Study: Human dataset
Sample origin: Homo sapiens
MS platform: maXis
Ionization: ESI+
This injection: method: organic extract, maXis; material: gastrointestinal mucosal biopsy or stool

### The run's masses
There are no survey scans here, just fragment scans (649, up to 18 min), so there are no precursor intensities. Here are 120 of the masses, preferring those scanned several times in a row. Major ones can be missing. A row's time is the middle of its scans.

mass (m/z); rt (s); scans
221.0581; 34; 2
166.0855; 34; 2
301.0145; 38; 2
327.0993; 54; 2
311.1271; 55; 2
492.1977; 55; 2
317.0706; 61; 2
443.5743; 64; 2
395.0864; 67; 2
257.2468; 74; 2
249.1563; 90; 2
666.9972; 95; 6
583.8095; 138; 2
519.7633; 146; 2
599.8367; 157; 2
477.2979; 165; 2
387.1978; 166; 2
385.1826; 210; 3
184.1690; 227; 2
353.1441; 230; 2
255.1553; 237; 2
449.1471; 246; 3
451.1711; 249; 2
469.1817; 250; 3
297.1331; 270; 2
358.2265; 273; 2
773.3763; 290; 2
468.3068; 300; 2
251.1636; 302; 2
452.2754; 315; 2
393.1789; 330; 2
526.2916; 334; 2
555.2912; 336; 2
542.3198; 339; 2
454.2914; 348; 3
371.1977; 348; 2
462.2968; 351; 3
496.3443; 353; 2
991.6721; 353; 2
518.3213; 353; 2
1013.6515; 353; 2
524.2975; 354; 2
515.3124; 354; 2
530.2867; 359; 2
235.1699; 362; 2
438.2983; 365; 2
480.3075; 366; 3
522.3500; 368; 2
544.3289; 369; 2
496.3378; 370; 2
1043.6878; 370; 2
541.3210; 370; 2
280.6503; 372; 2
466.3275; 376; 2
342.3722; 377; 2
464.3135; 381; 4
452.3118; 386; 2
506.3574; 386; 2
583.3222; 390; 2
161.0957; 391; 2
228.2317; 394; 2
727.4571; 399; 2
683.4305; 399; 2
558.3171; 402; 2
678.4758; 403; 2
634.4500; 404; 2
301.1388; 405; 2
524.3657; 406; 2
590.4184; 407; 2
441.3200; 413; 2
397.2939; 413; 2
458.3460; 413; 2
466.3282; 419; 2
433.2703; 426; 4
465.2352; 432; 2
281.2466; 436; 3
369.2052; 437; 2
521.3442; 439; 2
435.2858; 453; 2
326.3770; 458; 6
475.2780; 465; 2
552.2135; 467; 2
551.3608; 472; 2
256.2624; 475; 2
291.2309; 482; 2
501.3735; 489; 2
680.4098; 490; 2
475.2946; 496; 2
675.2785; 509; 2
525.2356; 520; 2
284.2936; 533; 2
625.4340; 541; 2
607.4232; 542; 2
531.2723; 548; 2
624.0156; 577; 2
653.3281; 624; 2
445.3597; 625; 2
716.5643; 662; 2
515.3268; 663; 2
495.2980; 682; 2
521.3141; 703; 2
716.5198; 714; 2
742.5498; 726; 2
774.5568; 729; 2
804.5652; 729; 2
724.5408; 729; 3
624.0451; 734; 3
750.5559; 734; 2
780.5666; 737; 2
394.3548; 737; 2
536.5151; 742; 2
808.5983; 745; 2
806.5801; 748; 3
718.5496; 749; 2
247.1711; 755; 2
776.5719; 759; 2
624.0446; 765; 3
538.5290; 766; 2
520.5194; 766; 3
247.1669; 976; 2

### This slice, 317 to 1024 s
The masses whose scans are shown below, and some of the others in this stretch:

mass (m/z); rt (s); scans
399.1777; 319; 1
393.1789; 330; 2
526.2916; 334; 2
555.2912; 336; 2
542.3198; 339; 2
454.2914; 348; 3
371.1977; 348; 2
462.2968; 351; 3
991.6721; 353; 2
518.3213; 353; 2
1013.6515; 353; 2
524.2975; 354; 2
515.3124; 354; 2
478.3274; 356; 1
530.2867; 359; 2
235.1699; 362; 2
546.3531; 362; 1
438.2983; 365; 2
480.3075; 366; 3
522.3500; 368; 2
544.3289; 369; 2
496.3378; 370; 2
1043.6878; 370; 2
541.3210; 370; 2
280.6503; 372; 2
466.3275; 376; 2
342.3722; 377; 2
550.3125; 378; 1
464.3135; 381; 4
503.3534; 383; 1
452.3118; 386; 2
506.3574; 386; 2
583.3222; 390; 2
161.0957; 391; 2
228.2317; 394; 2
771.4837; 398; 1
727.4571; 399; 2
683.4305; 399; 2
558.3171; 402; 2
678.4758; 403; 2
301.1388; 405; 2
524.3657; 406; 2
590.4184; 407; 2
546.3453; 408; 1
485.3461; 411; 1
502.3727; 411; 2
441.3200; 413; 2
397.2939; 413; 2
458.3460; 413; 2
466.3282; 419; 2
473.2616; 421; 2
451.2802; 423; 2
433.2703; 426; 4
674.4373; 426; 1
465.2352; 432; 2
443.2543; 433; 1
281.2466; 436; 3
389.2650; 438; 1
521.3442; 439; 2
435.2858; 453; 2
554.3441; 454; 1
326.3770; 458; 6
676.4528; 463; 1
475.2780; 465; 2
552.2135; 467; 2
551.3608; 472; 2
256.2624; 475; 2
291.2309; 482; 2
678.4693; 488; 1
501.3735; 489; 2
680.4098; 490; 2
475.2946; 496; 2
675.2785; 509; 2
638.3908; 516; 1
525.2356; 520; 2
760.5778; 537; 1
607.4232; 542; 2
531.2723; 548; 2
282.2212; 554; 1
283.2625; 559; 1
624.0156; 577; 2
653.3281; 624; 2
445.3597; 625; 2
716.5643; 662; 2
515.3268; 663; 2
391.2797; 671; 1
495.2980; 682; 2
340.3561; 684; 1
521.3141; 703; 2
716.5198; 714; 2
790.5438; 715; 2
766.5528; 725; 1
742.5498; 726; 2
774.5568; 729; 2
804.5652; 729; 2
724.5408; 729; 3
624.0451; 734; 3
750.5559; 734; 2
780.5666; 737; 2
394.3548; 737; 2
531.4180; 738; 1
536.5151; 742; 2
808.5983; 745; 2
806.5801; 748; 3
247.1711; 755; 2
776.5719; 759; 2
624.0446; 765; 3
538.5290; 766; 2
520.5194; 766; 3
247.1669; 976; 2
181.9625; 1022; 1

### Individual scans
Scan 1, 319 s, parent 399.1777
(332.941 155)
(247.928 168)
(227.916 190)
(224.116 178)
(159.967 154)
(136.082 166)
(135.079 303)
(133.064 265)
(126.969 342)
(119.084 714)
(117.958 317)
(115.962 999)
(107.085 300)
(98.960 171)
Tentative composition C23H27O6+. A better scan would help confirm this. Much of the strong signal is not assigned to this ion.

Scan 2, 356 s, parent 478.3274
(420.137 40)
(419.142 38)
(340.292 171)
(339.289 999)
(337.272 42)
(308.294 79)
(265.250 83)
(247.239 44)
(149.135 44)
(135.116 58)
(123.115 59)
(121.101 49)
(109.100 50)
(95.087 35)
Tentative composition C24H49NO6P+. The call may need more than this one scan.
Peaks:
  339.289 C21H39O3+
  337.272 C21H37O3+
  308.294 C20H38NO+
  265.250 C18H33O+
  247.239 C18H31+
  135.116 C10H15+
  123.115 C9H15+
  121.101 C9H13+
  109.100 C8H13+

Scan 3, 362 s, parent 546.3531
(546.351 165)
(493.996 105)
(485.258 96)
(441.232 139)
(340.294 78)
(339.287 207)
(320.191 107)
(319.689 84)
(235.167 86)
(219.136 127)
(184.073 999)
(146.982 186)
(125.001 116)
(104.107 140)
Ion C28H53NO7P+, likely [M+H]+ of C28H52NO7P; structure open.
Peaks:
  546.351 precursor
  339.287 C21H39O3+
  235.167 C15H23O2+
  219.136 C14H19O2+
  184.073 C5H15NO4P+
  125.001 C2H6O4P+
  104.107 C5H14NO+

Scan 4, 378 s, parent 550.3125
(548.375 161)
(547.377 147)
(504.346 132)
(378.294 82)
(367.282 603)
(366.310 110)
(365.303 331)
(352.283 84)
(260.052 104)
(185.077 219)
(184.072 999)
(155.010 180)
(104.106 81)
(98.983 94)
Tentative composition C26H49NO9P+.
Peaks:
  367.282 C22H39O4+
  366.310 C19H45NO3P+
  365.303 C23H41O3+
  352.283 C21H38NO3+
  260.052 C6H15NO8P+
  184.072 C5H15NO4P+
  155.010 C3H8O5P+
  104.106 C5H14NO+
  98.983 H4O4P+

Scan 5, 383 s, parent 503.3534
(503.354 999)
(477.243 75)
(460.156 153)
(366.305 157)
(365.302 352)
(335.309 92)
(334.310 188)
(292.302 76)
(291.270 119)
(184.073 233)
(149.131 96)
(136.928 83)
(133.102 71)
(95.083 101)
Fragments with one fitting formula: 149.131 C11H17+.

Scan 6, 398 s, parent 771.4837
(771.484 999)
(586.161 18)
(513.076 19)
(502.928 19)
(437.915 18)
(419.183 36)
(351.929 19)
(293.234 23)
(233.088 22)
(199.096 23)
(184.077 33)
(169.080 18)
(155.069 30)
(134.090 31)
Tentative composition C39H72NaO13+. Another ion of the same compound would help confirm this.

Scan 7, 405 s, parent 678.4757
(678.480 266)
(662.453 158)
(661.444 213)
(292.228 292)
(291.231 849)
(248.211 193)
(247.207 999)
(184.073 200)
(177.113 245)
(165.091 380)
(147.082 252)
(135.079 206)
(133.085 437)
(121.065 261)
Ion C35H68NO11+, likely [M+NH4]+ of C35H64O11; structure open.
Peaks:
  678.480 precursor
  661.444 C35H65O11+ (loss of NH3)
  291.231 C19H31O2+
  177.113 C8H17O4+
  165.091 C10H13O2+
  135.079 C9H11O+
  133.085 C6H13O3+
  121.065 C8H9O+
Ranked candidates for C35H64O11 [M+NH4]+:
  CCCCCCCCCc1ccc(OCCOCCOCCOCCOCCOCCOCCOCCOCCOCCO)cc1: 0.43
  CCCCCCCCCc1ccccc1OCCOCCOCCOCCOCCOCCOCCOCCOCCOCCO: 0.05
  other: 0.52

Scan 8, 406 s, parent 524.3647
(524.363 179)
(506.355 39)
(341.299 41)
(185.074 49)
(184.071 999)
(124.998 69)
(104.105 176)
Composition C26H55NO7P+; not identified further. A better scan would help confirm this.
Peaks:
  524.363 precursor
  184.071 C5H15NO4P+
  124.998 C2H6O4P+
  104.105 C5H14NO+

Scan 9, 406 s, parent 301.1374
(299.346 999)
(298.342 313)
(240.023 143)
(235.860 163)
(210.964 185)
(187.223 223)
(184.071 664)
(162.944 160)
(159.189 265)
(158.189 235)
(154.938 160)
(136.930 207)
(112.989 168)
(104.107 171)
Fragments with one fitting formula: 104.107 C5H14NO+.

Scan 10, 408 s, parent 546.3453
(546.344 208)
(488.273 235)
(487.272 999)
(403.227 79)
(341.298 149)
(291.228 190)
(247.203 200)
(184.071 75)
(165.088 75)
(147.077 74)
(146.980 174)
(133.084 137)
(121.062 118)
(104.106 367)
Neutral losses: C3H9N to 487.272. Fragments with one fitting formula: 104.106 C5H14NO+.

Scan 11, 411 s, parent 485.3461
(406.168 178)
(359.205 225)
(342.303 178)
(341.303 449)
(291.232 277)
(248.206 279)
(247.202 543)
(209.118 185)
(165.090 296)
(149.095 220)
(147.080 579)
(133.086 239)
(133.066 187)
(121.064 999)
Tentative composition C27H49O7+.
Peaks:
  359.205 C18H31O7+
  341.303 C21H41O3+
  291.232 C19H31O2+
  247.202 C17H27O+
  209.118 C12H17O3+
  165.090 C10H13O2+
  149.095 C10H13O+
  147.080 C10H11O+
  121.064 C8H9O+
Ranked candidates for C27H48O7 [M+H]+:
  CCCCCCCCCc1ccc(OCCOCCOCCOCCOCCOCCO)cc1: 0.35
  CCC(C)CCC(CC)c1ccc(OCCOCCOCCOCCOCCOCCO)cc1: 0.03
  other: 0.62

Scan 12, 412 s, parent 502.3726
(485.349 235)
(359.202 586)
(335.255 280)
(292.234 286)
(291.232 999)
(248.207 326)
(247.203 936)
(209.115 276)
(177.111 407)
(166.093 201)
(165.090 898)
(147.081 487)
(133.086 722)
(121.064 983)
Composition C27H52NO7+; not identified further. Likely class: Benzene and substituted derivatives.
Peaks:
  359.202 C18H31O7+
  247.203 C17H27O+
  209.115 C12H17O3+
  165.090 C10H13O2+
  147.081 C10H11O+
  121.064 C8H9O+

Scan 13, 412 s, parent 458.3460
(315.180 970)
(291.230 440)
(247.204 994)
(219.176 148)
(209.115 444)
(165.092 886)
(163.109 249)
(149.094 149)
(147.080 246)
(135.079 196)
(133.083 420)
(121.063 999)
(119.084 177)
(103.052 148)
Tentative composition C25H48NO6+. A better scan would help confirm this.
Peaks:
  315.180 C16H27O6+
  247.204 C17H27O+
  209.115 C12H17O3+
  165.092 C10H13O2+
  147.080 C10H11O+
  135.079 C9H11O+
  121.063 C8H9O+
  119.084 C9H11+
Ranked candidates for C25H44O6 [M+NH4]+:
  CCCCCCCCCc1ccc(OCCOCCOCCOCCOCCO)cc1: 0.25
  CC(C)CCCCCCc1ccc(OCCOCCOCCOCCOCCO)cc1: 0.03
  other: 0.72

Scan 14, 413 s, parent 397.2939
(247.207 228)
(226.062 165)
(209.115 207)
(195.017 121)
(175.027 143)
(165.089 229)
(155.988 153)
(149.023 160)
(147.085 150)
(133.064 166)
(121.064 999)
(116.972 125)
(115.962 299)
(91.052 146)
Tentative composition C23H41O5+.

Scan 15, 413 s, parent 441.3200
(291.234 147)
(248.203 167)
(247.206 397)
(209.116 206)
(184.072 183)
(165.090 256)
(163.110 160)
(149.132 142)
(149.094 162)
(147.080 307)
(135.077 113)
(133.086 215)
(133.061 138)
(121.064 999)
Tentative composition C25H45O6+.
Peaks:
  247.206 C17H27O+
  209.116 C12H17O3+
  165.090 C10H13O2+
  163.110 C11H15O+
  149.132 C11H17+
  149.094 C10H13O+
  147.080 C10H11O+
  121.064 C8H9O+
Ranked candidates for C25H44O6 [M+H]+:
  CCCCCCCCCc1ccc(OCCOCCOCCOCCOCCO)cc1: 0.39
  CCCCCCCCCc1ccccc1OCCOCCOCCOCCOCCO: 0.03
  CCC(C)CCC(CC)c1ccc(OCCOCCOCCOCCOCCO)cc1: 0.03
  other: 0.55

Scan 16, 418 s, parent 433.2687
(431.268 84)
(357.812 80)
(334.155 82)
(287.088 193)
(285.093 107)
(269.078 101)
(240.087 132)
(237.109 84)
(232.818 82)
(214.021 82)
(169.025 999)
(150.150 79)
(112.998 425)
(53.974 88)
Tentative composition C22H42O6P+. A better scan would help confirm this.
Peaks:
  169.025 C4H10O5P+
  112.998 CH6O4P+
Ranked candidates for C22H41O6P [M+H]+:
  CCCCCCCCC=CCCCCCCCC(=O)OCC1COP(=O)(OC)O1: 0.11
  other: 0.89

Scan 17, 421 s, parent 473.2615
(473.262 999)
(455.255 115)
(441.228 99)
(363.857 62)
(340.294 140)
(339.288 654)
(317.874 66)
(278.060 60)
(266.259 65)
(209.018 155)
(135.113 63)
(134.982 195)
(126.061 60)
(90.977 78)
Ion C22H43NaO7P+, likely [M+Na]+ of C22H43O7P; structure open.
Peaks:
  473.262 precursor
  455.255 C22H41NaO6P+ (loss of H2O)
  209.018 C4H11NaO6P+
  134.982 CH5NaO4P+
Ranked candidates for C22H43O7P [M+Na]+:
  CCCCCCCCC=CCCCCCCCC(=O)OCC(O)COP(=O)(O)OC: 0.39
  CCCCCCCCC=CCCCCCCCC(=O)OC(CO)COP(=O)(O)OC: 0.07
  other: 0.54

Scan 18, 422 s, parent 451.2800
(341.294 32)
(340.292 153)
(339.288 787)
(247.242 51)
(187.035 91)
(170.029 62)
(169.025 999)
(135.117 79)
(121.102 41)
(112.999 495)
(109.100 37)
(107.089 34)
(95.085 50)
Comes out with scan 17, and together they fit one molecule, C22H43O7P, as [M+Na]+ there and [M+H]+ here. The ion is then C22H44O7P+.
Peaks:
  339.288 C21H39O3+
  247.242 C18H31+
  187.035 C4H12O6P+
  169.025 C4H10O5P+
  135.117 C10H15+
  121.102 C9H13+
  112.999 CH6O4P+
  95.085 C7H11+

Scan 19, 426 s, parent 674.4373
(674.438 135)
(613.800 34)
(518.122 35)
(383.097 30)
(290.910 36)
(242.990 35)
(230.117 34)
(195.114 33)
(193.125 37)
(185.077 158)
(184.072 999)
Tentative composition C35H65NO9P+. Likely class: Glycerophospholipids.
Peaks:
  674.438 precursor
  184.072 C5H15NO4P+

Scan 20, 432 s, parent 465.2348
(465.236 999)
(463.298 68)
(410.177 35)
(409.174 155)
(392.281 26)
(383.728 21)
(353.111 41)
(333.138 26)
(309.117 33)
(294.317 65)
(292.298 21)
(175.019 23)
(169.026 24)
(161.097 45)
Tentative composition C25H34N2NaO5+. Another ion of the same compound would help confirm this.
Peaks:
  465.236 precursor
  409.174 C21H26N2NaO5+ (loss of C4H8)
  353.111 C17H18N2NaO5+
  333.138 C15H22N2NaO5+
  309.117 C16H18N2NaO3+
  161.097 C11H13O+

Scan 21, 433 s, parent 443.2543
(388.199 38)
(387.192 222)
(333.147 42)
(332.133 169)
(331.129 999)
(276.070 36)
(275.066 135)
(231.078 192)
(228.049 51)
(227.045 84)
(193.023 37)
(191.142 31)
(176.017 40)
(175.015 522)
Tentative composition C25H35N2O5+. A better scan would help confirm this.
Peaks:
  387.192 C21H27N2O5+ (loss of C4H8)
  333.147 C22H21O3+
  331.129 C17H19N2O5+
  275.066 C13H11N2O5+
  231.078 C17H11O+
  227.045 C12H7N2O3+

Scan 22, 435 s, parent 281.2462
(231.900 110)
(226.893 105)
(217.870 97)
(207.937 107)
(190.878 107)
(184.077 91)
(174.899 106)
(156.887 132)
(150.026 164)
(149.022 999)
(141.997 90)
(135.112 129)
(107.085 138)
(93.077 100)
Tentative composition C18H33O2+. A better scan would help confirm this. Much of the strong signal is not assigned to this ion.

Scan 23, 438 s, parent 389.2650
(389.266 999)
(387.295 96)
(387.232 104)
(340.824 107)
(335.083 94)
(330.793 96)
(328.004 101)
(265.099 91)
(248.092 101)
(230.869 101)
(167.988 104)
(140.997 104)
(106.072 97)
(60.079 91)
Tentative composition C24H37O4+. A better scan would help confirm this.

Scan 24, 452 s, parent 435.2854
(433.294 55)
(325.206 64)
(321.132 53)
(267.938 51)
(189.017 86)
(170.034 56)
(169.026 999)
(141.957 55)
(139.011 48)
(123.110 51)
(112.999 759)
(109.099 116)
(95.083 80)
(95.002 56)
Tentative composition C22H44O6P+. A better scan would help confirm this.
Peaks:
  169.026 C4H10O5P+
  112.999 CH6O4P+
  109.099 C8H13+

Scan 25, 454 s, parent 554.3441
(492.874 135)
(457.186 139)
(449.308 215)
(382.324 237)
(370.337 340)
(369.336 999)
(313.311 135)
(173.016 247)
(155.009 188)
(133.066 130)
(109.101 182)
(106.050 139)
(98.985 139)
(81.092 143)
Probably LPS 20:0, C26H52NO9P, as [M+H]+.
Peaks:
  369.336 C23H45O3+
  155.009 C3H8O5P+
  109.101 C8H13+
  106.050 C3H8NO3+
  98.985 H4O4P+

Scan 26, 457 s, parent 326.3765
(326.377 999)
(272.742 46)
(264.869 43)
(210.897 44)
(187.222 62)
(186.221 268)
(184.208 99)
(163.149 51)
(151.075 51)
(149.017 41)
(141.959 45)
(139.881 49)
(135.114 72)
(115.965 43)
Tentatively Didecyl-dimethylammonium, CCCCCCCCCC[N+](C)(C)CCCCCCCCCC or a related isomer (C22H48N, [M]+).

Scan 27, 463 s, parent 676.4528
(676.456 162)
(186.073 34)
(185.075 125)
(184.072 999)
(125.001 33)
Ion C35H67NO9P+, likely [M+H]+ of C35H66NO9P; structure open. Likely class: Glycerophospholipids.
Peaks:
  676.456 precursor
  184.072 C5H15NO4P+

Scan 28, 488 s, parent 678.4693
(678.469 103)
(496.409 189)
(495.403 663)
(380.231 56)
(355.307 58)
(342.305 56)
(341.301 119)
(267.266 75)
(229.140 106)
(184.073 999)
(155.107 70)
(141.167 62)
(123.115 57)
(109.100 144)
Tentatively the lipid PC 27:1;O (C35H68NO9P, [M+H]+).
Peaks:
  678.469 precursor
  495.403 C30H55O5+
  341.301 C21H41O3+
  267.266 C18H35O+
  155.107 C9H15O2+
  123.115 C9H15+
  109.100 C8H13+

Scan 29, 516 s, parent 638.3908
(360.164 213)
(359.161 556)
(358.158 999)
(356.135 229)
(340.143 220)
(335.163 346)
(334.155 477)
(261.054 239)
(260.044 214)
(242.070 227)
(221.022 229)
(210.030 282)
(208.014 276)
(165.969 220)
Tentative formulas, best first: C33H57N3O7P+, score 0.25.

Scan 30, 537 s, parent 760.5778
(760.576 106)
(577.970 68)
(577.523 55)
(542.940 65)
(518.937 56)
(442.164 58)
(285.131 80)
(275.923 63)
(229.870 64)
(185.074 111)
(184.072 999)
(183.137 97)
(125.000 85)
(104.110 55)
Probably PC 34:1, C42H82NO8P, as [M+H]+.
Peaks:
  760.576 precursor
  184.072 C5H15NO4P+
  183.137 C11H19O2+
  125.000 C2H6O4P+

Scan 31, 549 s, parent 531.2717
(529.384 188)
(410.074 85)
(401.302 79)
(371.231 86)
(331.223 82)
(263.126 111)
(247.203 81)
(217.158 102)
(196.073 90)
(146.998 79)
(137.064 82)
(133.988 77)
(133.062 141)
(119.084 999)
Tentative composition C24H45NaO9P+. Another ion of the same compound would help confirm this.
Peaks:
  217.158 C15H21O+
  133.062 C7H10NaO+

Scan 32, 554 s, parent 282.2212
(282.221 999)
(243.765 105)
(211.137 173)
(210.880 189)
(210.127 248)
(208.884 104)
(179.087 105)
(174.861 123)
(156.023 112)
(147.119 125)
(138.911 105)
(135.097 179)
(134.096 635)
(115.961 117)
Tentative composition C20H28N+.

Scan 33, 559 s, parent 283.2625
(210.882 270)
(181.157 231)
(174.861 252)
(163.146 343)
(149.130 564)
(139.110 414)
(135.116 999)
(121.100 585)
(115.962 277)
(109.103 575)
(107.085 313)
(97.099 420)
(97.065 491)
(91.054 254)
Composition C18H35O2+; not identified further. Much of the strong signal is not assigned to this ion.

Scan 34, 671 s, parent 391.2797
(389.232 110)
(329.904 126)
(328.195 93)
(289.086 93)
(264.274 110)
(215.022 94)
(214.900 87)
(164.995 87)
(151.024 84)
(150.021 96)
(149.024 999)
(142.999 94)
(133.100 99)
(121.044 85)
Composition C24H39O4+; not identified further. A better scan would help confirm this.
Peaks:
  149.024 C8H5O3+
  133.100 C10H13+

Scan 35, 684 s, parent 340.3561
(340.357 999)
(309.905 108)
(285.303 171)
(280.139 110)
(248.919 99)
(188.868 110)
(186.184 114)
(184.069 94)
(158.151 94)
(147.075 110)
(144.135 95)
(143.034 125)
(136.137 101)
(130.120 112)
Tentative composition C22H46NO+.

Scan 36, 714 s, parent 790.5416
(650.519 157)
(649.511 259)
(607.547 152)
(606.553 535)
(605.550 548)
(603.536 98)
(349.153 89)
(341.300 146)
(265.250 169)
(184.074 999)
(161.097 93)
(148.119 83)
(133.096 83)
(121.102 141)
Tentative composition C45H77NO8P+. Likely class: Glycerophospholipids. A better scan would help confirm this.
Peaks:
  650.519 C39H73NO4P+
  607.547 C42H71O2+
  605.550 C39H73O4+
  349.153 C19H26O4P+
  265.250 C18H33O+
  161.097 C11H13O+

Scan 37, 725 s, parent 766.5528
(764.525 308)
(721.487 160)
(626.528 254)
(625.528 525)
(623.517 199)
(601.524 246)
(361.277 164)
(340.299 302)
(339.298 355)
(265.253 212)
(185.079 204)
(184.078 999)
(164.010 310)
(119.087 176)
Tentative composition C40H81NO10P+. A better scan would help confirm this.

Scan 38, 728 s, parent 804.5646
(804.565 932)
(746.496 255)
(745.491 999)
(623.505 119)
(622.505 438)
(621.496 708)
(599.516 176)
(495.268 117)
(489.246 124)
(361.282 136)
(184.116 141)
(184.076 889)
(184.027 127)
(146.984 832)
Neutral losses: C3H9N to 745.491.

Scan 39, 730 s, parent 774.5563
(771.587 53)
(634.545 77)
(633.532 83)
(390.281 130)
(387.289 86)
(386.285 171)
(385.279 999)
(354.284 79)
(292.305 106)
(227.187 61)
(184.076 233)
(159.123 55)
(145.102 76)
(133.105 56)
Tentative composition C42H81NO9P+. A better scan would help confirm this.
Peaks:
  633.532 C40H74O3P+
  390.281 C20H40NO6+
  387.289 C25H39O3+
  145.102 C11H13+

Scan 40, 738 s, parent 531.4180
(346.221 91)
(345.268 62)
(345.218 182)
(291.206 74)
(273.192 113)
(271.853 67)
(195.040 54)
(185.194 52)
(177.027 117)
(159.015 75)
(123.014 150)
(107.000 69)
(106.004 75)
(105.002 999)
Tentative composition C32H60KO3+. Another ion of the same compound would help confirm this. Much of the strong signal is not assigned to this ion.

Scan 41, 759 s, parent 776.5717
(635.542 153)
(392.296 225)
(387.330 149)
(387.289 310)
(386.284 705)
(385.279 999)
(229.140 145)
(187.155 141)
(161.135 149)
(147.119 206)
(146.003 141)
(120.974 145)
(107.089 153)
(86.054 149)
Unassigned.

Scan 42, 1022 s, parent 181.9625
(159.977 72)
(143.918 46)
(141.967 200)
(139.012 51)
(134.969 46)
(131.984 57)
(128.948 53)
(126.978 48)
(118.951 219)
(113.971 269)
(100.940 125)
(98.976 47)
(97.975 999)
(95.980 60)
Likely inorganic or metal-containing ion. A better scan would help confirm this.

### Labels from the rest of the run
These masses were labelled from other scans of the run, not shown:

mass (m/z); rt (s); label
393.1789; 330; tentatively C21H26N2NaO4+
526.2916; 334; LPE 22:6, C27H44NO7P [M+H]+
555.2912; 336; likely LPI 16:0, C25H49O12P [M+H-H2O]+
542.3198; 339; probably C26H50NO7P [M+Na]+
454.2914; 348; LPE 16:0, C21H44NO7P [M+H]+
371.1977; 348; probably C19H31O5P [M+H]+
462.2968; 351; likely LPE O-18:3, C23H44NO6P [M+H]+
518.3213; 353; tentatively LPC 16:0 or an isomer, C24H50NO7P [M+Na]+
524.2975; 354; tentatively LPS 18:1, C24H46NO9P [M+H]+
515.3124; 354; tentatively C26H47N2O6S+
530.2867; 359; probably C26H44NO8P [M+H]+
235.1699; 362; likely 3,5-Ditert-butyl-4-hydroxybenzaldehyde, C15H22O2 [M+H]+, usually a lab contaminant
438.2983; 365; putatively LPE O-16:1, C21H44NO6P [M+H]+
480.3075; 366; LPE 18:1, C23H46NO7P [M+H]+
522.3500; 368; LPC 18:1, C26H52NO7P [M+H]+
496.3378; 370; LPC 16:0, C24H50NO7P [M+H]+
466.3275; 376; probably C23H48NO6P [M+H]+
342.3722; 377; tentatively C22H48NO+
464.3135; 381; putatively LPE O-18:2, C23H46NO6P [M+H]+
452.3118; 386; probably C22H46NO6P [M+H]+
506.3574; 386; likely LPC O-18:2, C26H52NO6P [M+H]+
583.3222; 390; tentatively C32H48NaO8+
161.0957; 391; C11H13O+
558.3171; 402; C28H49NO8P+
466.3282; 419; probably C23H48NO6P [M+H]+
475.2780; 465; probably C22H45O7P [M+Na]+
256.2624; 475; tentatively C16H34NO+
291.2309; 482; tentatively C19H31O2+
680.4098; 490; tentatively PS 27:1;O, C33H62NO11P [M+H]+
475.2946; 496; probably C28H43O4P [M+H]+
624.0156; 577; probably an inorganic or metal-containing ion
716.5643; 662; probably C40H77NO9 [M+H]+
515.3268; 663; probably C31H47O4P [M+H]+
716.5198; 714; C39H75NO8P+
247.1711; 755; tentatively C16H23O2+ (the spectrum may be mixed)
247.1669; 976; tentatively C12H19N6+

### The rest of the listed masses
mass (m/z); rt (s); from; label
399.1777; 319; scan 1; tentatively C23H27O6+ (the spectrum may be mixed)
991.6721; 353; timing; probably [2M+H]+ of the molecule that gives 518.3213 (tentatively LPC 16:0 or an isomer)
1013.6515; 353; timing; probably [2M+Na]+ of the molecule that gives 518.3213 (tentatively LPC 16:0 or an isomer)
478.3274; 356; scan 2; tentatively C24H49NO6P+
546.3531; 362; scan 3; probably C28H52NO7P [M+H]+
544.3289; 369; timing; probably [M+Na]+ of the molecule that gives 522.3500 (LPC 18:1)
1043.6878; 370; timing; probably [2M+H]+ of the molecule that gives 522.3500 (LPC 18:1)
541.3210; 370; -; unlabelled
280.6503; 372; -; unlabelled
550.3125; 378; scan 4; tentatively C26H49NO9P+
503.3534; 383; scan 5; unlabelled
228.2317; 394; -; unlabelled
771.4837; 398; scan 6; tentatively C39H72NaO13+, in a PEG-type series, so probably a contaminant
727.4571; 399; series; probably an ethoxylated polymer, in a series 44.026 Da apart in neutral mass
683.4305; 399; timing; probably [M+Na]+ of the molecule that gives 678.4758 (C35H64O11)
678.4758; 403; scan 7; probably C35H64O11 [M+NH4]+
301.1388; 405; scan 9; unlabelled
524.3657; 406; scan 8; probably C26H55NO7P+
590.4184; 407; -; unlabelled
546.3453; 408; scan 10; unlabelled
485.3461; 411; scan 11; tentatively C27H49O7+
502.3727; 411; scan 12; C27H52NO7+
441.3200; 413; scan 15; tentatively C25H45O6+
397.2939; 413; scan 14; tentatively C23H41O5+
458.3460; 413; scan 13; tentatively C25H48NO6+
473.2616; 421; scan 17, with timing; probably [M+Na]+ of the molecule that gives 451.2802 (C22H43O7P)
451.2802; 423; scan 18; probably C22H43O7P [M+H]+
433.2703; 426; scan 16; tentatively C22H42O6P+
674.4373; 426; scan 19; tentatively C35H65NO9P+
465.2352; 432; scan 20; tentatively C25H34N2NaO5+
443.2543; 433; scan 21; tentatively C25H35N2O5+
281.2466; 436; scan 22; tentatively C18H33O2+ (the spectrum may be mixed)
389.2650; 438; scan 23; tentatively C24H37O4+
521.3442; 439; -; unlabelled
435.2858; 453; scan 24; tentatively C22H44O6P+
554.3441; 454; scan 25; likely LPS 20:0, C26H52NO9P [M+H]+
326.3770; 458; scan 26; tentatively Didecyl-dimethylammonium or an isomer, C22H48N [M]+, usually a lab contaminant
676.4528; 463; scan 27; probably C35H66NO9P [M+H]+
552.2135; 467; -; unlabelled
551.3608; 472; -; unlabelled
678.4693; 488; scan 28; tentatively PC 27:1;O, C35H68NO9P [M+H]+
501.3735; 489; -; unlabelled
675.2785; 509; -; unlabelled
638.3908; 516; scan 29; unlabelled
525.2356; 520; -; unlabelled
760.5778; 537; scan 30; likely PC 34:1, C42H82NO8P [M+H]+
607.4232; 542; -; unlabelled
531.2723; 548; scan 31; tentatively C24H45NaO9P+
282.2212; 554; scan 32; tentatively C20H28N+
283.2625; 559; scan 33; probably C18H35O2+ (the spectrum may be mixed)
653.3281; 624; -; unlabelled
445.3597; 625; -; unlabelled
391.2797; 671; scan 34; probably C24H39O4+
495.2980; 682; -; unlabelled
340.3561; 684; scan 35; tentatively C22H46NO+
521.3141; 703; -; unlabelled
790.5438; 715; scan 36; tentatively C45H77NO8P+
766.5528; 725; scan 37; tentatively C40H81NO10P+
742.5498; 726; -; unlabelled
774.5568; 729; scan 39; tentatively C42H81NO9P+
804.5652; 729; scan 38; unlabelled
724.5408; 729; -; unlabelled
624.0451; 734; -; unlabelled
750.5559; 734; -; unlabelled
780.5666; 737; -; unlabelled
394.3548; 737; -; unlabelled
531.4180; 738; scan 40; tentatively C32H60KO3+ (the spectrum may be mixed)
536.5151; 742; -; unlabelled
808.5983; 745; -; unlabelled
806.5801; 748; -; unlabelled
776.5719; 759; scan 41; unlabelled
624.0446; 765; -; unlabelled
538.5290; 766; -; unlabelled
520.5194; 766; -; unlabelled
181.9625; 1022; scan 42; probably an inorganic or metal-containing ion

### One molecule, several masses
- At 353 s, 3 masses probably come from one molecule, tentatively LPC 16:0 or an isomer (C24H50NO7P): 518.3213 [M+Na]+, 991.6721 [2M+H]+ and 1013.6515 [2M+Na]+.
- At 368 s, 3 masses probably come from one molecule, LPC 18:1 (C26H52NO7P): 522.3500 [M+H]+, 544.3289 [M+Na]+ and 1043.6878 [2M+H]+.
- At 403 s, 2 masses probably come from one molecule, C35H64O11: 678.4758 [M+NH4]+ and 683.4305 [M+Na]+.
- At 423 s, 2 masses probably come from one molecule, C22H43O7P: 451.2802 [M+H]+ and 473.2616 [M+Na]+.